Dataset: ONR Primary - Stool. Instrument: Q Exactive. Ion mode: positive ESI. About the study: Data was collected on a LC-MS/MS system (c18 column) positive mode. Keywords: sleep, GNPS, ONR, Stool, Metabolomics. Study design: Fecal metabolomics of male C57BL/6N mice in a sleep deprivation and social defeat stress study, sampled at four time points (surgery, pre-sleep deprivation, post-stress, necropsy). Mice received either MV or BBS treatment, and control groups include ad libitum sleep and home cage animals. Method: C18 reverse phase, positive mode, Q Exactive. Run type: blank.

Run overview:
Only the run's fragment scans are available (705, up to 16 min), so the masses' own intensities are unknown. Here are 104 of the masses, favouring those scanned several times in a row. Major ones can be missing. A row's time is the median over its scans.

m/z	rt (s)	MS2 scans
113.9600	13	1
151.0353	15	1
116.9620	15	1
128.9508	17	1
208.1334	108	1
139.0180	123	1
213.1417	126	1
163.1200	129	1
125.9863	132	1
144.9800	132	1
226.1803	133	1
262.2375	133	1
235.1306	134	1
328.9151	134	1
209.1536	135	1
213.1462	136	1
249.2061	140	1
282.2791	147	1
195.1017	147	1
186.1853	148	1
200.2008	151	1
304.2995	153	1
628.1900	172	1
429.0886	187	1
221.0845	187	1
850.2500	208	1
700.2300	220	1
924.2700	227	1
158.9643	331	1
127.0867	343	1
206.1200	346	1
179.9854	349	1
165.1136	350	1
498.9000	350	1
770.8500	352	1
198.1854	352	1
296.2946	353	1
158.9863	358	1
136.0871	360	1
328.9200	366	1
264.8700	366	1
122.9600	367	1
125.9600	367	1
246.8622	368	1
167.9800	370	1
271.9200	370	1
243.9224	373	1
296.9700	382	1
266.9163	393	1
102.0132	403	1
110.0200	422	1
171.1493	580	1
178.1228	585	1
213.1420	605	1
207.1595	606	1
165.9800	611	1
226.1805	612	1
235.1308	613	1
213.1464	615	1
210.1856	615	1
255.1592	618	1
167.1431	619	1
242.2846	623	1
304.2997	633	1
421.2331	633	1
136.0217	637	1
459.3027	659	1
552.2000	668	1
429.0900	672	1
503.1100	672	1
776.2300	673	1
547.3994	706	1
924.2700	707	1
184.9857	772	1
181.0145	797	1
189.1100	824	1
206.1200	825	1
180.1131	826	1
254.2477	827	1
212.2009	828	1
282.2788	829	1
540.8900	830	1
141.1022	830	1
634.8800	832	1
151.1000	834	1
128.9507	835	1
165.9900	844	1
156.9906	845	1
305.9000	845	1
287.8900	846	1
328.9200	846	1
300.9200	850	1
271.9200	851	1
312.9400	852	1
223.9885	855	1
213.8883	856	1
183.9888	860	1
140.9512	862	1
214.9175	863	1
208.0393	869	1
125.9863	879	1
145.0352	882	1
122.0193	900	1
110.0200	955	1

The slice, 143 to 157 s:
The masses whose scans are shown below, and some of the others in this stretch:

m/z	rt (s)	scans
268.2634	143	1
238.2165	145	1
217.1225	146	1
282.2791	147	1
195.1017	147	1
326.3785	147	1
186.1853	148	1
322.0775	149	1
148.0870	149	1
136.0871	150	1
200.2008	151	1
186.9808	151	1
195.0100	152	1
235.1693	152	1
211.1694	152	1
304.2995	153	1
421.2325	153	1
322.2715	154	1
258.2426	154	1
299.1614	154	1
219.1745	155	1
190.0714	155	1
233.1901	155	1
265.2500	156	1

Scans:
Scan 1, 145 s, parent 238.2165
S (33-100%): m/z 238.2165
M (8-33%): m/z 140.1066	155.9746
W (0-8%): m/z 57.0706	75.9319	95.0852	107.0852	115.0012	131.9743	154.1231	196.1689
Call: Ion formula probably C15H28NO+. Confidence 0.51.
Peak formulas, by exact mass:
  57.0706: C4H9+ loss of C11H19NO
  95.0852: C7H11+ loss of C8H17NO
  107.0852: C8H11+ loss of C7H17NO
  140.1066: C8H14NO+ loss of C7H14
  154.1231: C9H16NO+ loss of C6H12
  196.1689: C12H22NO+ loss of C3H6
  238.2165: C15H28NO+ precursor
Ranked candidates for C15H27NO [M+H]+:
  N-(cyclopropylmethyl)undec-10-enamide, C=CCCCCCCCCC(=O)NCC1CC1 (0.27)
  other (0.73)

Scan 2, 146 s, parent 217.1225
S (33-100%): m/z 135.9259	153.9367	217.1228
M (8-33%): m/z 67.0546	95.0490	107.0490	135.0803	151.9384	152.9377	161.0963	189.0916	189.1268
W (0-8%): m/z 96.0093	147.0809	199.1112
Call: Ion formula C14H17O2+; adduct and structure open. Confidence 1.00.
Peak formulas, by exact mass:
  67.0546: C5H7+ loss of C9H10O2
  95.0490: C6H7O+ loss of C8H10O
  107.0490: C7H7O+ loss of C7H10O
  135.0803: C9H11O+ loss of C5H6O
  147.0809: C10H11O+ loss of C4H6O
  161.0963: C11H13O+ loss of C3H4O
  189.0916: C12H13O2+ loss of C2H4
  189.1268: C13H17O+ loss of CO
  199.1112: C14H15O+ loss of H2O
  217.1228: C14H17O2+ precursor

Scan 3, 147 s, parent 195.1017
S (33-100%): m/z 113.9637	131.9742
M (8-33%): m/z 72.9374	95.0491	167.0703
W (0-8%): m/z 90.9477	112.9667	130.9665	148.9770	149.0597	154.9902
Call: Ion formula probably C11H15O3+. Some main peaks are unassigned, so the spectrum may be mixed.

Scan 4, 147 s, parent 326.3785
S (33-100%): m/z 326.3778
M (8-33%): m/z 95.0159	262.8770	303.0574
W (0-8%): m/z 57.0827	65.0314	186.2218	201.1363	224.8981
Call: Ion formula probably C22H48N+.

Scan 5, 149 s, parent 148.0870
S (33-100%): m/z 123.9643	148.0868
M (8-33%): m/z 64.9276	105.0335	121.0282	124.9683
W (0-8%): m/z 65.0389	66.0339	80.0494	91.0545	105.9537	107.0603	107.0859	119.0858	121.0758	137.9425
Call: C8H10N3+; most likely C8H9N3 as [M+H]+. No structure assigned. Some main peaks are unassigned, so the spectrum may be mixed.

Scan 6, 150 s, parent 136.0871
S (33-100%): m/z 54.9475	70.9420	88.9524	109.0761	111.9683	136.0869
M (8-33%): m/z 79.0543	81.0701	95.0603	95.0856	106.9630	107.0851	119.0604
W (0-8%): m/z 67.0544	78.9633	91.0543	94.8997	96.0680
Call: Ion formula C7H10N3+; adduct and structure open. This scan alone may not settle the call.

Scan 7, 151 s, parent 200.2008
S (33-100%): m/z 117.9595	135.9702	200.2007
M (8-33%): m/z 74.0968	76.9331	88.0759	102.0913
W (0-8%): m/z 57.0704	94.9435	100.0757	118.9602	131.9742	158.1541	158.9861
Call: C12H26NO+; most likely C12H25NO as [M+H]+. No structure assigned. Some main peaks are unassigned, so the spectrum may be mixed.

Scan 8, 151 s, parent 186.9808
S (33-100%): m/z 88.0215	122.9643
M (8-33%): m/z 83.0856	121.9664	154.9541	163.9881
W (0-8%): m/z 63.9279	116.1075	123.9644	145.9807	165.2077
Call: Likely inorganic or metal-containing ion. This scan alone may not settle the call. Confidence 0.77.

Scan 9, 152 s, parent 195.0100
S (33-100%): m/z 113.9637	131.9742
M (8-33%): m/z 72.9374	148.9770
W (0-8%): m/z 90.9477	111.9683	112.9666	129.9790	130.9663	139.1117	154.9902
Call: Likely inorganic or metal-containing ion. Confidence 0.80.

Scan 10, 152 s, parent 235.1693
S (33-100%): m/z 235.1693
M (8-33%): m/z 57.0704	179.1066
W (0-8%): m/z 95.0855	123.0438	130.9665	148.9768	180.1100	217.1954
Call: [M+H]+ of C15H22O2; a weak lead is 3,5-Ditert-butyl-4-hydroxybenzaldehyde, CC(C)(C)c1cc(C=O)cc(C(C)(C)C)c1O or something close to it. Confidence 0.59.
Peak formulas, by exact mass:
  57.0704: C4H9+ loss of C11H14O2
  123.0438: C7H7O2+ loss of C8H16
  179.1066: C11H15O2+ loss of C4H8
  235.1693: C15H23O2+ precursor
Ranked candidates for C15H22O2 [M+H]+:
  3,5-Ditert-butyl-4-hydroxybenzaldehyde, CC(C)(C)c1cc(C=O)cc(C(C)(C)C)c1O (0.44)
  3,5-Di-tert-butylsalicylaldehyde, CC(C)(C)c1cc(C=O)c(O)c(C(C)(C)C)c1 (0.06)
  other (0.50)

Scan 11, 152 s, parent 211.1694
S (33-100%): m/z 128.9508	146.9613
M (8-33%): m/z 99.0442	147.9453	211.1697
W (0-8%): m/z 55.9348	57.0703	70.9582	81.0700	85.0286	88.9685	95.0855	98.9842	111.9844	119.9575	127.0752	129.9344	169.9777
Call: Ion formula C13H23O2+; adduct and structure open. This scan alone may not settle the call. Some main peaks are unassigned, so the spectrum may be mixed.

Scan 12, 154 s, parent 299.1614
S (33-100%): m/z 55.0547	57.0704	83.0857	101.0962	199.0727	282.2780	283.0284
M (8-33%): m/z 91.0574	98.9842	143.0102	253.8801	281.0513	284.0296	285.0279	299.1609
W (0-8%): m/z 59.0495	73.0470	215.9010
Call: [M+H]+ of C12H27O6P; probably Bis(2-butoxyethyl) hydrogen phosphate, CCCCOCCOP(=O)(O)OCCOCCCC or a near isomer. Confidence 0.81.
Peak formulas, by exact mass:
  55.0547: C4H7+
  57.0704: C4H9+
  59.0495: C3H7O+
  83.0857: C6H11+
  98.9842: H4O4P+
  101.0962: C6H13O+ loss of C6H15O5P
  143.0102: C2H8O5P+ loss of C10H20O
  199.0727: C6H16O5P+ loss of C6H12O
  299.1609: C12H28O6P+ precursor
Ranked candidates for C12H27O6P [M+H]+:
  Bis(2-butoxyethyl) hydrogen phosphate, CCCCOCCOP(=O)(O)OCCOCCCC (0.46)
  bis[2-(2-methylpropoxy)ethyl] hydrogen phosphate, CC(C)COCCOP(=O)(O)OCCOCC(C)C (0.05)
  other (0.49)

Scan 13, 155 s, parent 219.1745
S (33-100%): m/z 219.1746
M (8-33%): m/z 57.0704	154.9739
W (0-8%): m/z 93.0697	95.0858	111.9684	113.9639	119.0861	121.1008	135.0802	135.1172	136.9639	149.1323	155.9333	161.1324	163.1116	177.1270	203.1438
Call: C15H23O+; most likely C15H22O as [M+H]+. No structure assigned. Confidence 0.85.
Peak formulas, by exact mass:
  57.0704: C4H9+ loss of C11H14O
  119.0861: C9H11+ loss of C6H12O
  135.0802: C9H11O+ loss of C6H12
  135.1172: C10H15+ loss of C5H8O
  163.1116: C11H15O+ loss of C4H8
  177.1270: C12H17O+ loss of C3H6
  203.1438: C14H19O+ loss of CH4
  219.1746: C15H23O+ precursor
Ranked candidates for C15H22O [M+H]+:
  3,5-Di-tert-butylbenzaldehyde, CC(C)(C)c1cc(C=O)cc(C(C)(C)C)c1 (0.22)
  C=C1C=C(C(C)(C)C)C(=O)C(C(C)(C)C)=C1 (0.10)
  other (0.68)

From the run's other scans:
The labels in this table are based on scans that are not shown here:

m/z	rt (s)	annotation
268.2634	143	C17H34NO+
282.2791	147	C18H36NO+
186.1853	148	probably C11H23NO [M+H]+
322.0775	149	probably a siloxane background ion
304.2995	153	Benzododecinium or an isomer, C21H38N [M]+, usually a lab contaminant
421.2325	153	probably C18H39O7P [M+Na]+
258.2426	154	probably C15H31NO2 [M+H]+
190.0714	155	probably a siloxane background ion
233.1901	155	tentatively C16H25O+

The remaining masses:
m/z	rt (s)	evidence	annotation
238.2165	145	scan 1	tentatively C15H28NO+
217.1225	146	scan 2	C14H17O2+
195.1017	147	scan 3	tentatively C11H15O3+ (the spectrum may be mixed)
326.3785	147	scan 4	tentatively C22H48N+
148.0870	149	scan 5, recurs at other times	probably C8H9N3 [M+H]+ (the spectrum may be mixed) (perhaps background, or a peak's tail)
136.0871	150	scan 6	probably C7H10N3+
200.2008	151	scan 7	probably C12H25NO [M+H]+ (the spectrum may be mixed)
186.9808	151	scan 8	probably an inorganic or metal-containing ion
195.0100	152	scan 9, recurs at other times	probably an inorganic or metal-containing ion (perhaps background, or a peak's tail)
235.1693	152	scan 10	tentatively 3,5-Ditert-butyl-4-hydroxybenzaldehyde or an isomer, C15H22O2 [M+H]+, usually a lab contaminant
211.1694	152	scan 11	probably C13H23O2+ (the spectrum may be mixed)
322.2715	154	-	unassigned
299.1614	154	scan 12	likely Bis(2-butoxyethyl) hydrogen phosphate or an isomer, C12H27O6P [M+H]+, usually a lab contaminant
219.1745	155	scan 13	probably C15H22O [M+H]+
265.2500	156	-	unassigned